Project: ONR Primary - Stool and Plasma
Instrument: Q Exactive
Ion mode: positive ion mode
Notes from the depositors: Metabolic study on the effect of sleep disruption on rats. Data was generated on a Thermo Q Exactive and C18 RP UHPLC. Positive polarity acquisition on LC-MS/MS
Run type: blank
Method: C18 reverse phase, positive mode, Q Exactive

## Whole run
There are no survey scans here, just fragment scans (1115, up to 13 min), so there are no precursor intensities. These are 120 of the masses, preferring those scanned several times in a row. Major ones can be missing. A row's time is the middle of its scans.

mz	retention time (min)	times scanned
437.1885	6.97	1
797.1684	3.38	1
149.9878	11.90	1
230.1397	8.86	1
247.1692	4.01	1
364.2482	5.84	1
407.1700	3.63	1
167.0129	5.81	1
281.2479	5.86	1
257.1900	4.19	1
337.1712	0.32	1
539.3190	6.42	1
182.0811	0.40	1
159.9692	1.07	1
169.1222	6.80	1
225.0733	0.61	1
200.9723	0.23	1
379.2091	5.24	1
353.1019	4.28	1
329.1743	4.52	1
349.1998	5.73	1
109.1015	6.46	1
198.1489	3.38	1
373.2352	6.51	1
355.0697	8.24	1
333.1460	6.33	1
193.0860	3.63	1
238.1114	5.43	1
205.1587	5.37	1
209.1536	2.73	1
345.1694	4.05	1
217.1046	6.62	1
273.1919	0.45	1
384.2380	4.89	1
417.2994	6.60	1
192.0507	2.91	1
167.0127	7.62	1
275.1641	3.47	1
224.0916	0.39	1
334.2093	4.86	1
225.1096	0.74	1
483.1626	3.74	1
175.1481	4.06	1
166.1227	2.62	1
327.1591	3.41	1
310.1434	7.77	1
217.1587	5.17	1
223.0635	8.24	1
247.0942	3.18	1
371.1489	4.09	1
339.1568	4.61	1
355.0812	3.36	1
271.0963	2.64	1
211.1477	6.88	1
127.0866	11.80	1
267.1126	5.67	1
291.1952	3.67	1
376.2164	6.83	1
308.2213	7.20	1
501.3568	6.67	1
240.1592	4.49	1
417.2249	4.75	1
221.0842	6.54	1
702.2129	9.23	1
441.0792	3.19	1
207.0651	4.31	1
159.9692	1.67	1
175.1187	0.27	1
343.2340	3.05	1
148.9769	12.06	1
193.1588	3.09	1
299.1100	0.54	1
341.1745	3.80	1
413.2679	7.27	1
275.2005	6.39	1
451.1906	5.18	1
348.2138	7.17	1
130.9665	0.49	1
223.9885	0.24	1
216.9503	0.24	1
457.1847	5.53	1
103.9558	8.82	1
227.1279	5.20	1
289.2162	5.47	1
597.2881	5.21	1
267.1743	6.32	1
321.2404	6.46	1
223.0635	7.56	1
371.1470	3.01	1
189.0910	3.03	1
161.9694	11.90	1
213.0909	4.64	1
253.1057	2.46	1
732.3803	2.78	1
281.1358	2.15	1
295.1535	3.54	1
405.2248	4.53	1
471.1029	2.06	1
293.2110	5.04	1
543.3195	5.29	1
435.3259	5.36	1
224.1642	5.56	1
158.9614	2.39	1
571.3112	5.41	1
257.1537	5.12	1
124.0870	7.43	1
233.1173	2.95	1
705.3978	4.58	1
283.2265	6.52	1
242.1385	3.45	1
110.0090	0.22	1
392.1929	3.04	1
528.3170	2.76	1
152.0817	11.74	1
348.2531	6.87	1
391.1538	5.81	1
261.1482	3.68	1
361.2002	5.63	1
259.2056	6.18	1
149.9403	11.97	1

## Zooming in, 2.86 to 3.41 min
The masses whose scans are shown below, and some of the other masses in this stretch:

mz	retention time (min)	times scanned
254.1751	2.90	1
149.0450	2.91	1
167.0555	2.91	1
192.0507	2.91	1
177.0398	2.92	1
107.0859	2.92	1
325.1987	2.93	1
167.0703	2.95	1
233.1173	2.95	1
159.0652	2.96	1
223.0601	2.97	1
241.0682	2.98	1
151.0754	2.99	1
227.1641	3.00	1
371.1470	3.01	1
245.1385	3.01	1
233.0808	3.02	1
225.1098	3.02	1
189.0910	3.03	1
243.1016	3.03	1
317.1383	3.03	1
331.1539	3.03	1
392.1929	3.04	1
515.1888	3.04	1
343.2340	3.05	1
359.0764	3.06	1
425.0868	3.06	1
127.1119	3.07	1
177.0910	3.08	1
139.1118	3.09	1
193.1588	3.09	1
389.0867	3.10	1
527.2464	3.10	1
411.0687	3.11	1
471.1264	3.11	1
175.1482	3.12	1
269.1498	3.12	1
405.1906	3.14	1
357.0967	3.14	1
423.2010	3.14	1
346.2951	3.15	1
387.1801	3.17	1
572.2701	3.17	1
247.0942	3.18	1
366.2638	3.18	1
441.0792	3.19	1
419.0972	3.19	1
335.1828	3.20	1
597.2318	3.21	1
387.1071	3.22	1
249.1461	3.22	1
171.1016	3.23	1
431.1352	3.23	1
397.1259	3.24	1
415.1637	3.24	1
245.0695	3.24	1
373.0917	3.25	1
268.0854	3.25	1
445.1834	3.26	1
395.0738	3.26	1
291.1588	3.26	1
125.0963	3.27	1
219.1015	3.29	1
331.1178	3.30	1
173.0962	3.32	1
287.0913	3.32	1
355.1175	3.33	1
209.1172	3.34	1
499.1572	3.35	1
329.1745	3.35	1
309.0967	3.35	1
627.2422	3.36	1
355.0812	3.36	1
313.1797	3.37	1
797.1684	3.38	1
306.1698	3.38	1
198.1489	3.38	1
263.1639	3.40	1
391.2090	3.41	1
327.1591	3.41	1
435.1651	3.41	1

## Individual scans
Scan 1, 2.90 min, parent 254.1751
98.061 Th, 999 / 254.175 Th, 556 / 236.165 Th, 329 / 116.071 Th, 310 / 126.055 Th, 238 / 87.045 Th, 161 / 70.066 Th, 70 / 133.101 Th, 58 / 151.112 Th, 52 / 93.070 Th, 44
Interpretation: Ion formula C14H24NO3+; adduct and structure open. (p = 0.99).
Peaks:
  70.066 C4H8N+
  87.045 C4H7O2+
  93.070 C7H9+
  98.061 C5H8NO+
  116.071 C5H10NO2+
  126.055 C6H8NO2+
  133.101 C10H13+
  151.112 C10H15O+
  236.165 C14H22NO2+ (H2O lost)
  254.175 precursor

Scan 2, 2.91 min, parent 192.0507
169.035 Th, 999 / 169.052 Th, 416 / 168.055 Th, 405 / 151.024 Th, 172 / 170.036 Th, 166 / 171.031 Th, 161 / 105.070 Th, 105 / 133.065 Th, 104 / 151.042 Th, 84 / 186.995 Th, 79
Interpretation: Unassigned.

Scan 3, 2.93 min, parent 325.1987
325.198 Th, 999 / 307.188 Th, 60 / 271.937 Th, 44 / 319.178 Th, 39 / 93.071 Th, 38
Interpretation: Tentatively Gemcabene, CC(C)(CCCCOCCCCC(C)(C)C(=O)O)C(=O)O or a related isomer (C16H30O5, [M+Na]+). (p = 0.52).
Possible structures for C16H30O5 [M+Na]+ (probability):
  Gemcabene, CC(C)(CCCCOCCCCC(C)(C)C(=O)O)C(=O)O: 0.47
  none of these: 0.53
Peaks:
  93.071 C7H9+
  307.188 C16H28NaO4+ (H2O lost)
  325.198 precursor

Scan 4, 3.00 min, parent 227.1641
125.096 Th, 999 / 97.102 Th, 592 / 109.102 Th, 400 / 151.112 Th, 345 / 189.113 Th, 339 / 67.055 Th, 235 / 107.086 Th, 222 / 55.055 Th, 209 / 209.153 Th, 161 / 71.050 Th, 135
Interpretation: Ion formula C13H23O3+; adduct and structure open. (p = 1.00).
Peaks:
  55.055 C4H7+
  67.055 C5H7+
  71.050 C4H7O+
  97.102 C7H13+
  107.086 C8H11+
  109.102 C8H13+
  125.096 C8H13O+
  151.112 C10H15O+ (C3H8O2 lost)

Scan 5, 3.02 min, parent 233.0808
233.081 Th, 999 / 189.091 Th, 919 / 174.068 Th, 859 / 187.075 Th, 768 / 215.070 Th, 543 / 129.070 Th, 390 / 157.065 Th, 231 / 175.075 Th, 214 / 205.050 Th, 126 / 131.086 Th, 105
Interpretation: Ion C13H13O4+, likely [M+H]+ of C13H12O4; structure open. (p = 0.94).
Peaks:
  129.070 C10H9+
  131.086 C10H11+
  157.065 C11H9O+ (C2H4O3 lost)
  174.068 C11H10O2+•
  175.075 C11H11O2+ (C2H2O2 lost)
  187.075 C12H11O2+ (CH2O2 lost)
  189.091 C12H13O2+ (CO2 lost)
  205.050 C11H9O4+ (C2H4 lost)
  215.070 C13H11O3+ (H2O lost)
  233.081 precursor

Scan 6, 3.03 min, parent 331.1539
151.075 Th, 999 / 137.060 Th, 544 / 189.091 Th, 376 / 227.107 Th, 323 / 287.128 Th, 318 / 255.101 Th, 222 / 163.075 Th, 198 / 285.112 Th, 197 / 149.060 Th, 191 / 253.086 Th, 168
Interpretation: Ion C19H23O5+, likely [M+H]+ of C19H22O5; structure open. (p = 0.94).
Peaks:
  137.060 C8H9O2+
  149.060 C9H9O2+
  151.075 C9H11O2+
  163.075 C10H11O2+
  189.091 C12H13O2+
  227.107 C15H15O2+
  253.086 C16H13O3+
  255.101 C16H15O3+ (C3H8O2 lost)
  285.112 C17H17O4+ (C2H6O lost)
  287.128 C17H19O4+ (C2H4O lost)

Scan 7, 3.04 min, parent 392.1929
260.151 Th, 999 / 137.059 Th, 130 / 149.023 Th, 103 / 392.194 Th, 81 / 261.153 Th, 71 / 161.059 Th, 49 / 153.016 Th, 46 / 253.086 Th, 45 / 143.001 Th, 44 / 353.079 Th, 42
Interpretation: Reads as magnesium adduct ion (MgC16H33N2O5Cl+). (p = 0.54)

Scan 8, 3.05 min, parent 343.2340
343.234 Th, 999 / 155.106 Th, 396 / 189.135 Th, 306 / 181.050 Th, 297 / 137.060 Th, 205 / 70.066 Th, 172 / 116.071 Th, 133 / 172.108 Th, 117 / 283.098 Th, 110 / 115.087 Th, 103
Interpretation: Low-mass fragments fit 172.108 C7H14N3O2+, 116.071 C5H10NO2+, 115.087 C5H11N2O+.

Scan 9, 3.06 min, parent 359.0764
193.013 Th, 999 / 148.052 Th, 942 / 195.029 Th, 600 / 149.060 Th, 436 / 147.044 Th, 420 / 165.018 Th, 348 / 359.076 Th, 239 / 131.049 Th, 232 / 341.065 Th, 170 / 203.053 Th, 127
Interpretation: Ion C18H15O8+, likely [M+H]+ of C18H14O8; structure open. (p = 0.98). Class: Coumarinolignans.
Possible structures for C18H14O8 [M+H]+ (probability):
  O=c1ccc2cc3c(c(O)c2o1)OC(CO)C(c1ccc(O)c(O)c1)O3 (in silico): 0.06
  O=c1ccc2cc(O)c3c(c2o1)OC(CO)C(c1ccc(O)c(O)c1)O3 (in silico): 0.06
  none of these: 0.88
Peaks:
  131.049 C9H7O+
  147.044 C9H7O2+
  148.052 C9H8O2+•
  149.060 C9H9O2+
  165.018 C8H5O4+
  193.013 C9H5O5+
  195.029 C9H7O5+
  359.076 precursor

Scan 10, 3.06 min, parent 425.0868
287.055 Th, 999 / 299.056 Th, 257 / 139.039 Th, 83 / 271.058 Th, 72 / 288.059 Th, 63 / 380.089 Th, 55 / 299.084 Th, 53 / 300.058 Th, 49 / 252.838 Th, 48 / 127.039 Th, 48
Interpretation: Best ion formula, uncertain: C22H17O9+. (p = 0.82).
Peaks:
  127.039 C6H7O3+
  139.039 C7H7O3+
  287.055 C15H11O6+
  299.056 C16H11O6+

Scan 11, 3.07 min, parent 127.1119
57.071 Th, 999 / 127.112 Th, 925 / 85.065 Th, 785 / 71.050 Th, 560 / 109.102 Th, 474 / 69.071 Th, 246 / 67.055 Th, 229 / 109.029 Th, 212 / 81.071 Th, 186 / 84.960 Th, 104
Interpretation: Ion formula C8H15O+; adduct and structure open. May be an in-source fragment. (p = 1.00).
Peaks:
  57.071 C4H9+ (C4H6O lost)
  67.055 C5H7+ (C3H8O lost)
  69.071 C5H9+ (C3H6O lost)
  71.050 C4H7O+ (C4H8 lost)
  81.071 C6H9+ (C2H6O lost)
  85.065 C5H9O+ (C3H6 lost)
  109.102 C8H13+ (H2O lost)
  127.112 precursor

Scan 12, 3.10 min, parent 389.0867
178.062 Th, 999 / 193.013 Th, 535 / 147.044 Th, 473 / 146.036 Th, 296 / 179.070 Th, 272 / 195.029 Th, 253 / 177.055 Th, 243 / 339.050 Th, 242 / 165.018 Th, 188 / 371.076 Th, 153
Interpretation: Ion formula C19H17O9+; adduct and structure open. (p = 1.00). Class: Coumarinolignans.
Peaks:
  146.036 C9H6O2+•
  147.044 C9H7O2+
  165.018 C8H5O4+
  177.055 C10H9O3+
  178.062 C10H10O3+•
  179.070 C10H11O3+
  193.013 C9H5O5+
  195.029 C9H7O5+
  339.050 C18H11O7+
  371.076 C19H15O8+ (H2O lost)

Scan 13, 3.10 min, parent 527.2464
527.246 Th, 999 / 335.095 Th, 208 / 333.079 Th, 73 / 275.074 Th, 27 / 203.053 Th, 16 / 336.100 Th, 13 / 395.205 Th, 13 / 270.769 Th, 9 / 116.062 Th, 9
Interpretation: Ion C24H40NaO11+, likely [M+Na]+ of C24H40O11; structure open. (p = 0.97).
Peaks:
  203.053 C6H12NaO6+
  275.074 C9H16NaO8+
  333.079 C11H18NaO10+
  335.095 C11H20NaO10+
  395.205 C19H32NaO7+
  527.246 precursor

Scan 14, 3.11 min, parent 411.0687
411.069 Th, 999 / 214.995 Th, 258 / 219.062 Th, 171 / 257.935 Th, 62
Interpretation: Best ion formula, uncertain: C19H16NaO9+. (p = 0.88)

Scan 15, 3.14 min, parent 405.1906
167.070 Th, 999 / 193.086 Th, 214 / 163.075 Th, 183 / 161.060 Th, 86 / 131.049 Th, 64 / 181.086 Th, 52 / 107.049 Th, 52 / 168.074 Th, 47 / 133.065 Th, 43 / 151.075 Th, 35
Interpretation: Ion formula C22H29O7+; adduct and structure open. (p = 1.00).
Peaks:
  107.049 C7H7O+
  131.049 C9H7O+
  133.065 C9H9O+
  161.060 C10H9O2+
  163.075 C10H11O2+
  167.070 C9H11O3+
  181.086 C10H13O3+
  193.086 C11H13O3+

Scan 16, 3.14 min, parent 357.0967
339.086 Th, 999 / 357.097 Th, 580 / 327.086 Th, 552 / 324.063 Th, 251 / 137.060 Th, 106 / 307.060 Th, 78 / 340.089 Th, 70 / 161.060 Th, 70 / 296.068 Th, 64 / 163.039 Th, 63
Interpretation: Ion C19H17O7+, likely [M+H]+ of C19H16O7; structure open. (p = 0.82).
Peaks:
  137.060 C8H9O2+
  161.060 C10H9O2+
  163.039 C9H7O3+
  307.060 C18H11O5+
  324.063 C18H12O6+•
  327.086 C18H15O6+ (CH2O lost)
  339.086 C19H15O6+ (H2O lost)
  357.097 precursor

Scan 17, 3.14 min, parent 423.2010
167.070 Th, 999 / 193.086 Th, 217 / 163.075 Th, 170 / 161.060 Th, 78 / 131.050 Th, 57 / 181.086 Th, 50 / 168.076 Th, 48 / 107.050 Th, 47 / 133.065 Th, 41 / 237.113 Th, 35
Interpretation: Tentatively 5,5'-Dimethoxysecoisolariciresinol, COc1cc(CC(CO)C(CO)Cc2cc(OC)c(O)c(OC)c2)cc(OC)c1O (C22H30O8, [M+H]+). (p = 0.56). Class: Dibenzylbutane lignans.
Possible structures for C22H30O8 [M+H]+ (probability):
  5,5'-Dimethoxysecoisolariciresinol, COc1cc(CC(CO)C(CO)Cc2cc(OC)c(O)c(OC)c2)cc(OC)c1O: 0.56
  COc1cc(CC(O)C(O)CC(O)CCc2cc(OC)c(O)c(OC)c2)ccc1O: 0.04
  none of these: 0.40
Peaks:
  107.050 C7H7O+
  131.050 C9H7O+
  133.065 C9H9O+
  161.060 C10H9O2+
  163.075 C10H11O2+
  167.070 C9H11O3+
  181.086 C10H13O3+
  193.086 C11H13O3+

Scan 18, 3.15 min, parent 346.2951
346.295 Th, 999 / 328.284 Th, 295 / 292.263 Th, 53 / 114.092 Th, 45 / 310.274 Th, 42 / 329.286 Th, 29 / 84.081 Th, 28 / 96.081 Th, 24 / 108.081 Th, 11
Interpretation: Ion C19H40NO4+, likely [M+H]+ of C19H39NO4; structure open. (p = 0.91).
Peaks:
  84.081 C5H10N+
  96.081 C6H10N+
  114.092 C6H12NO+
  310.274 C19H36NO2+ (2 H2O lost)
  328.284 C19H38NO3+ (H2O lost)
  346.295 precursor

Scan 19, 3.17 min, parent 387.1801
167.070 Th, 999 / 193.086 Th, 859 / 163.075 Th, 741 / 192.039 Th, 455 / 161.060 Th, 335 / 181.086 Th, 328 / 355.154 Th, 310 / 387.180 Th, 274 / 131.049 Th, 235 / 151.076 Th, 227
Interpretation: Ion formula C22H27O6+; adduct and structure open. (p = 0.95).
Possible structures for C22H28O7 [M+H-H2O]+ (probability):
  COCC=Cc1ccc(OC(CO)Cc2cc(OC)c(O)c(OC)c2)c(OC)c1 (in silico): 0.12
  COCC=Cc1ccc(OC(COC)C(O)c2ccc(O)c(OC)c2)c(OC)c1: 0.08
  none of these: 0.80
Peaks:
  131.049 C9H7O+
  151.076 C9H11O2+
  161.060 C10H9O2+
  163.075 C10H11O2+
  167.070 C9H11O3+
  181.086 C10H13O3+
  193.086 C11H13O3+
  355.154 C21H23O5+ (CH4O lost)
  387.180 precursor

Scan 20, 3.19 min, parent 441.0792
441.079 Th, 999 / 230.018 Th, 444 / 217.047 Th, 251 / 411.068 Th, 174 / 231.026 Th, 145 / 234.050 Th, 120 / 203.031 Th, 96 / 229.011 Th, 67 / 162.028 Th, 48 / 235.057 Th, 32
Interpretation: Best ion formula, uncertain: C20H18NaO10+. (p = 0.55).
Peaks:
  162.028 C7H7NaO3+•
  203.031 C9H8NaO4+
  217.047 C10H10NaO4+
  229.011 C10H6NaO5+
  230.018 C10H7NaO5+•
  231.026 C10H8NaO5+
  234.050 C10H11NaO5+•
  235.057 C10H12NaO5+
  411.068 C19H16NaO9+ (CH2O lost)
  441.079 precursor

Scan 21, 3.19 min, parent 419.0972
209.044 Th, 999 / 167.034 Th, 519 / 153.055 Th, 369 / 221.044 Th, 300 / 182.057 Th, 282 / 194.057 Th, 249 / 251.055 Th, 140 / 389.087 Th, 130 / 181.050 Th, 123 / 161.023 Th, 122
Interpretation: Ion formula C20H19O10+; adduct and structure open. (p = 0.98).
Peaks:
  153.055 C8H9O3+
  161.023 C9H5O3+
  167.034 C8H7O4+
  181.050 C9H9O4+
  182.057 C9H10O4+•
  194.057 C10H10O4+•
  209.044 C10H9O5+
  221.044 C11H9O5+
  251.055 C12H11O6+
  389.087 C19H17O9+ (CH2O lost)

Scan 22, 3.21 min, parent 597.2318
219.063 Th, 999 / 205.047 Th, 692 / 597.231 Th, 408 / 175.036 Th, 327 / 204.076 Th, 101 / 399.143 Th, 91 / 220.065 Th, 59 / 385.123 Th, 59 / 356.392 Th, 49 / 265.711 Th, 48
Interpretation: Ion C30H38NaO11+, likely [M+Na]+ of C30H38O11; structure open. (p = 0.92). Class: Dibenzylbutane lignans.
Peaks:
  175.036 C8H8NaO3+
  204.076 C10H13NaO3+•
  205.047 C9H10NaO4+
  219.063 C10H12NaO4+
  399.143 C20H24NaO7+
  597.231 precursor

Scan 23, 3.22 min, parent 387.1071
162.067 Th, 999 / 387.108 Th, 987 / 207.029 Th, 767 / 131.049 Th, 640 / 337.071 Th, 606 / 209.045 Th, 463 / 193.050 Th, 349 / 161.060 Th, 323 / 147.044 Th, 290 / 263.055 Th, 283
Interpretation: Tentatively Cleomiscosin B, COc1cc(C2Oc3c(c(OC)cc4ccc(=O)oc34)OC2CO)ccc1O or a related isomer (C20H18O8, [M+H]+). (p = 0.51). Class: Coumarinolignans.
Possible structures for C20H18O8 [M+H]+ (probability):
  Cleomiscosin B, COc1cc(C2Oc3c(c(OC)cc4ccc(=O)oc34)OC2CO)ccc1O: 0.36
  Cleomiscosin A, COc1cc(C2Oc3c(OC)cc4ccc(=O)oc4c3OC2CO)ccc1O: 0.23
  COc1ccc(C2Oc3c(OC)cc4ccc(=O)oc4c3OC2CO)cc1O: 0.06
  none of these: 0.35
Peaks:
  131.049 C9H7O+
  147.044 C9H7O2+
  161.060 C10H9O2+
  162.067 C10H10O2+•
  193.050 C10H9O4+
  207.029 C10H7O5+
  209.045 C10H9O5+
  337.071 C19H13O6+
  387.108 precursor

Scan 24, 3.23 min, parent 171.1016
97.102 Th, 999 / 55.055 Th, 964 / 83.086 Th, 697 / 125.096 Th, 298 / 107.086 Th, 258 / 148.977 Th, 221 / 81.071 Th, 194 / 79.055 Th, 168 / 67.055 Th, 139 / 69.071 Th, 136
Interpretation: Ion formula C9H15O3+; adduct and structure open. (p = 1.00). Class: Lactones.
Peaks:
  55.055 C4H7+
  67.055 C5H7+
  69.071 C5H9+
  79.055 C6H7+ (C3H8O3 lost)
  81.071 C6H9+ (C3H6O3 lost)
  83.086 C6H11+ (C3H4O3 lost)
  97.102 C7H13+ (C2H2O3 lost)
  107.086 C8H11+ (CH2O2 + H2O lost)
  125.096 C8H13O+ (CH2O2 lost)

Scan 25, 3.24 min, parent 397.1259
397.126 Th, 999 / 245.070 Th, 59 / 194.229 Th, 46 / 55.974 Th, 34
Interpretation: Best ion formula, uncertain: C20H22NaO7+. This scan alone may not settle the call.

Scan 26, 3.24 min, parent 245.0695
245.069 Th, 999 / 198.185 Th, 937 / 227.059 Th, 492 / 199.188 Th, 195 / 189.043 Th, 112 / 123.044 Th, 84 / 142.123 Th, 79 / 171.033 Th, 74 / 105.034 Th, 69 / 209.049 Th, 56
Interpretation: Likely metal adduct ion. This scan alone may not settle the call. (p = 0.90)

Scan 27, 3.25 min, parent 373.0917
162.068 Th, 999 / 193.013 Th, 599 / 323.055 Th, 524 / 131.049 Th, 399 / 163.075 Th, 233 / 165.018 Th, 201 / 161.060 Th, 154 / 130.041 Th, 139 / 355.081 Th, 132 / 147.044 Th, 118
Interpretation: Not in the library, but it fragments like Cleomiscosin A (COc1cc(C2Oc3c(OC)cc4ccc(=O)oc4c3OC2CO)ccc1O) offset by -14.0157 = -CH2. Likely C19H16O8, observed as [M+H]+. Most simply one CH2 fewer (demethylated form or lower homolog), position undetermined. The scaffold is a hypothesis.
Peaks:
  130.041 C9H6O+•
  131.049 C9H7O+
  147.044 C9H7O2+
  161.060 C10H9O2+
  162.068 C10H10O2+•
  163.075 C10H11O2+
  165.018 C8H5O4+
  193.013 C9H5O5+
  323.055 C18H11O6+

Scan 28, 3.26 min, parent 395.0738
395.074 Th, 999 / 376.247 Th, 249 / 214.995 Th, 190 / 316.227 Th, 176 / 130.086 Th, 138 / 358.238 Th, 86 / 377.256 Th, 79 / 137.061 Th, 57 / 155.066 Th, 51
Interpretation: Elutes with scan 27, and the two masses fit one molecule, C19H16O8, as [M+H]+ there and [M+Na]+ here. That would make the ion C19H16NaO8+.

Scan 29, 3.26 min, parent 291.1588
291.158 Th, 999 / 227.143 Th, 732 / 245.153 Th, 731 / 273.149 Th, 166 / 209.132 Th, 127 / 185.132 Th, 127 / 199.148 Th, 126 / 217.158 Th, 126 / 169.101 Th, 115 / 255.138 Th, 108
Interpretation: Ion C17H23O4+, likely [M+H]+ of C17H22O4; structure open. (p = 0.93).
Peaks:
  169.101 C13H13+
  185.132 C14H17+
  199.148 C15H19+ (C2H4O4 lost)
  209.132 C16H17+
  227.143 C16H19O+ (CH2O2 + H2O lost)
  245.153 C16H21O2+ (CH2O2 lost)
  255.138 C17H19O2+ (2 H2O lost)
  273.149 C17H21O3+ (H2O lost)
  291.158 precursor

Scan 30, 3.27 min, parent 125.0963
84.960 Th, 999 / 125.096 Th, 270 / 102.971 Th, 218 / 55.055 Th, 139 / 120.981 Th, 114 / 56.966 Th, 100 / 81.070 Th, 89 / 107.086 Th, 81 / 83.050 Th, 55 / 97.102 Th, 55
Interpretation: Ion C8H13O+, likely [M+H]+ of C8H12O; structure open. Much of the strong signal is not assigned to this ion.

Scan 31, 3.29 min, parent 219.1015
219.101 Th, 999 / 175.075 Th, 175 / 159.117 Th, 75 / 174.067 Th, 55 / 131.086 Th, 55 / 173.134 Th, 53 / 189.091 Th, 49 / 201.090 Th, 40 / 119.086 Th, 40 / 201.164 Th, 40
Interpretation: Ion formula C13H15O3+; adduct and structure open. (p = 0.98).
Peaks:
  119.086 C9H11+
  131.086 C10H11+ (C3H4O3 lost)
  174.067 C11H10O2+•
  175.075 C11H11O2+ (C2H4O lost)
  189.091 C12H13O2+ (CH2O lost)
  219.101 precursor

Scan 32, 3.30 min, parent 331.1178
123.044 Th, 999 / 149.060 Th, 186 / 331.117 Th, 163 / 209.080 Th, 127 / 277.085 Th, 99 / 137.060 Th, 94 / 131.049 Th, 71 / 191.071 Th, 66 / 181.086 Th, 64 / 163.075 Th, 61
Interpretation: Tentatively 3,4-bis[(3,4-dihydroxyphenyl)methyl]oxolan-2-one, O=C1OCC(Cc2ccc(O)c(O)c2)C1Cc1ccc(O)c(O)c1 (C18H18O6, [M+H]+). (p = 0.53).
Possible structures for C18H18O6 [M+H]+ (probability):
  3,4-bis[(3,4-dihydroxyphenyl)methyl]oxolan-2-one, O=C1OCC(Cc2ccc(O)c(O)c2)C1Cc1ccc(O)c(O)c1: 0.53
  4,4-bis[(3,4-dihydroxyphenyl)methyl]oxolan-2-one, O=C1CC(Cc2ccc(O)c(O)c2)(Cc2ccc(O)c(O)c2)CO1: 0.06
  none of these: 0.41
Peaks:
  123.044 C7H7O2+
  131.049 C9H7O+
  137.060 C8H9O2+
  149.060 C9H9O2+
  163.075 C10H11O2+
  181.086 C10H13O3+
  191.071 C11H11O3+
  331.117 precursor

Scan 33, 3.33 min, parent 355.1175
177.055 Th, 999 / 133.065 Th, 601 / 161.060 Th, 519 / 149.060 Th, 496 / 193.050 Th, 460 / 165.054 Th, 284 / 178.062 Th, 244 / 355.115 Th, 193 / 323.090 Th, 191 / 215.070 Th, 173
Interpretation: Ion C20H19O6+, likely [M+H]+ of C20H18O6; structure open. (p = 0.78).
Possible structures for C20H18O6 [M+H]+ (probability):
  COc1cc(C=C(C=O)Oc2ccc(C=CC=O)cc2OC)ccc1O: 0.23
  none of these: 0.77
Peaks:
  133.065 C9H9O+
  149.060 C9H9O2+
  161.060 C10H9O2+
  165.054 C9H9O3+
  177.055 C10H9O3+
  178.062 C10H10O3+•
  193.050 C10H9O4+
  215.070 C13H11O3+
  355.115 precursor

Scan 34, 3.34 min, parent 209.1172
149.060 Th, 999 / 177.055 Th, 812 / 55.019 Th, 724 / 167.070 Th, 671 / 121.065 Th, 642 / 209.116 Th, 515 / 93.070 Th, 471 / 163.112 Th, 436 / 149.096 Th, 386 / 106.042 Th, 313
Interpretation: Neutral losses: C3H6 to 167.070, CH2O2 to 163.112, C2H4O2 to 149.096. Low-mass fragments fit 163.112 C11H15O+, 149.096 C10H13O+, 121.065 C8H9O+, 93.070 C7H9+.

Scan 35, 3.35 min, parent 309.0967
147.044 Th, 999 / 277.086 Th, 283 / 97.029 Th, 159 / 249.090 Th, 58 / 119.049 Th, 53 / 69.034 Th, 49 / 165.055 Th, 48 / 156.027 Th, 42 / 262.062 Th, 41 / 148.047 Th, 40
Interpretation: Ion formula C15H17O7+; adduct and structure open. (p = 1.00).
Peaks:
  69.034 C4H5O+
  97.029 C5H5O2+
  119.049 C8H7O+
  147.044 C9H7O2+
  165.055 C9H9O3+

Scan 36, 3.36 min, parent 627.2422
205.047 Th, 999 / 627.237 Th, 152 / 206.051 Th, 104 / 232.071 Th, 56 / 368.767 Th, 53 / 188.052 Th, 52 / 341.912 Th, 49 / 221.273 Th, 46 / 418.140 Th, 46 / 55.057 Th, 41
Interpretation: Formula candidates: C32H36N4NaO8+, score 0.09.

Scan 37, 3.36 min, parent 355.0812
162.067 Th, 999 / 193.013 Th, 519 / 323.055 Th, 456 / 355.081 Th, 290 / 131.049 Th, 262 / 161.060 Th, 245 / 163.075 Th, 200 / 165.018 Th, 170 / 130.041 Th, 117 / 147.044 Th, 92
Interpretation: Ion C19H15O7+, likely [M+H]+ of C19H14O7; structure open. (p = 0.97).
Possible structures (probability):
  C=C1Oc2c(c(O)cc3ccc(=O)oc23)OC1c1ccc(O)c(OC)c1 as [M+H]+ (in silico): 0.06
  C=C1Oc2c(O)cc3ccc(=O)oc3c2OC1c1ccc(O)c(OC)c1 as [M+H]+ (in silico): 0.04
  COc1cc(C2Oc3c(c(O)cc4ccc(=O)oc34)OC2CO)ccc1O as [M+H-H2O]+ (in silico): 0.03
  none of these: 0.87
Peaks:
  130.041 C9H6O+•
  131.049 C9H7O+
  147.044 C9H7O2+
  161.060 C10H9O2+
  162.067 C10H10O2+•
  165.018 C8H5O4+
  193.013 C9H5O5+
  323.055 C18H11O6+ (CH4O lost)
  355.081 precursor

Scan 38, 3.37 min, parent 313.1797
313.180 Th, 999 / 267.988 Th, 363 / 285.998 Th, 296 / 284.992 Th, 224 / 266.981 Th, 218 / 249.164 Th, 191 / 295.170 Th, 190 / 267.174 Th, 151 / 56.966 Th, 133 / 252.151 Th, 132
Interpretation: Ion formula C20H25O3+; adduct and structure open.

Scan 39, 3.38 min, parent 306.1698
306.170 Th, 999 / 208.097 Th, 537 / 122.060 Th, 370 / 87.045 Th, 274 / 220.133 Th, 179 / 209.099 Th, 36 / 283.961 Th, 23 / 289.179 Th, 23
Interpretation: Best ion formula, uncertain: C17H24NO4+. (p = 0.83).
Peaks:
  87.045 C4H7O2+
  122.060 C7H8NO+
  208.097 C11H14NO3+ (C6H10O lost)
  220.133 C13H18NO2+ (C4H6O2 lost)
  306.170 precursor

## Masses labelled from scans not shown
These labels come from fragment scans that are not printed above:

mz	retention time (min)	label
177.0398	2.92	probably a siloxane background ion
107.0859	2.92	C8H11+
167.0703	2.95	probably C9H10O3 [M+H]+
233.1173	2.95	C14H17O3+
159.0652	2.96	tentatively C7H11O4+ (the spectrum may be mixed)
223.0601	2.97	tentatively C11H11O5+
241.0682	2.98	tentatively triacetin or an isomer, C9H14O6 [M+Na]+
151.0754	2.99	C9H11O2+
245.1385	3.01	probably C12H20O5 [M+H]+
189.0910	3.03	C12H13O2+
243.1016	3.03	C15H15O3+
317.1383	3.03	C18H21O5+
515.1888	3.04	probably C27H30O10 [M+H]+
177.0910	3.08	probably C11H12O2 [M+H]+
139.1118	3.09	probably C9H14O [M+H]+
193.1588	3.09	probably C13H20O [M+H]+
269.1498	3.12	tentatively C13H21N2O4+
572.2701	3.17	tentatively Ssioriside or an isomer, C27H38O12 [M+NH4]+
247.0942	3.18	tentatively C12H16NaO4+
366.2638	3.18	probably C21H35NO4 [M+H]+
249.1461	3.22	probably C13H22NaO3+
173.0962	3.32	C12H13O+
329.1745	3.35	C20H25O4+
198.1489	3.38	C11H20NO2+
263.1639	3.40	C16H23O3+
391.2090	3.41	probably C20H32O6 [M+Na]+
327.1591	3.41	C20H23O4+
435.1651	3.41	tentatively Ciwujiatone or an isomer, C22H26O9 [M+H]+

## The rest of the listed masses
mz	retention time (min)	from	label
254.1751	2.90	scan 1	C14H24NO3+
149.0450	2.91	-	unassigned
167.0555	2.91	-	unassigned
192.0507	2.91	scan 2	unassigned
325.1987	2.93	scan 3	tentatively Gemcabene or an isomer, C16H30O5 [M+Na]+
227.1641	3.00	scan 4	C13H23O3+
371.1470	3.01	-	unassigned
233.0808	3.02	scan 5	probably C13H12O4 [M+H]+
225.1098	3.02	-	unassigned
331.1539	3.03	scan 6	probably C19H22O5 [M+H]+
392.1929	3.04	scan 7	probably a magnesium adduct ion
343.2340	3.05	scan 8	unassigned
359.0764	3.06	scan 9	probably C18H14O8 [M+H]+
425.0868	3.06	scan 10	tentatively C22H17O9+
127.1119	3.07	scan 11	C8H15O+
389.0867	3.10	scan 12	C19H17O9+
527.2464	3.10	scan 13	probably C24H40O11 [M+Na]+
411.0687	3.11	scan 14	tentatively C19H16NaO9+
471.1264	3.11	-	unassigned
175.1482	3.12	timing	probably [M+H-H2O]+ of the molecule that gives 193.1588 (C13H20O)
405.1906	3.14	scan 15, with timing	probably [M+H-H2O]+ of the molecule that gives 423.2010 (tentatively 5,5'-Dimethoxysecoisolariciresinol)
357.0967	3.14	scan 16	probably C19H16O7 [M+H]+
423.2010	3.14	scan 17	tentatively 5,5'-Dimethoxysecoisolariciresinol, C22H30O8 [M+H]+
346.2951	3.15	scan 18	probably C19H39NO4 [M+H]+
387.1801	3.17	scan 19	C22H27O6+
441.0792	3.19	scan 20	tentatively C20H18NaO10+
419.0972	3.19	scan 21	C20H19O10+
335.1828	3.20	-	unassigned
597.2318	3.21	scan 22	probably C30H38O11 [M+Na]+
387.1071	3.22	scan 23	tentatively Cleomiscosin B or an isomer, C20H18O8 [M+H]+
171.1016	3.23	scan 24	C9H15O3+
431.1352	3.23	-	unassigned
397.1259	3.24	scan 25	tentatively C20H22NaO7+
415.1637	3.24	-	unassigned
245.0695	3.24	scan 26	probably a metal adduct ion
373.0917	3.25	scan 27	probably C19H16O8 [M+H]+
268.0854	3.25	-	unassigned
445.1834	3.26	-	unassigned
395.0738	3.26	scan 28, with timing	probably [M+Na]+ of the molecule that gives 373.0917 (C19H16O8)
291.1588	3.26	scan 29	probably C17H22O4 [M+H]+
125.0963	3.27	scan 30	probably C8H12O [M+H]+ (the spectrum may be mixed)
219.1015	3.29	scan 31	C13H15O3+
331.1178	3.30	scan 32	tentatively 3,4-bis[(3,4-dihydroxyphenyl)methyl]oxolan-2-one, C18H18O6 [M+H]+
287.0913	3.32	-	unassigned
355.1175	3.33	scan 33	probably C20H18O6 [M+H]+
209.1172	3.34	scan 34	unassigned
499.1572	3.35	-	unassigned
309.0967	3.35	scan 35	C15H17O7+
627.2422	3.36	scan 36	unassigned
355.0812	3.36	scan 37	probably C19H14O7 [M+H]+
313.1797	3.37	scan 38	probably C20H25O3+
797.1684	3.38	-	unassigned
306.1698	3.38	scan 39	tentatively C17H24NO4+

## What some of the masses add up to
- At 3.09 min, 2 masses probably come from one molecule, C13H20O: 193.1588 [M+H]+ and 175.1482 [M+H-H2O]+.
- At 3.14 min, 2 masses probably come from one molecule, tentatively 5,5'-Dimethoxysecoisolariciresinol (C22H30O8): 423.2010 [M+H]+ and 405.1906 [M+H-H2O]+.
- At 3.25 min, 2 masses probably come from one molecule, C19H16O8: 373.0917 [M+H]+ and 395.0738 [M+Na]+.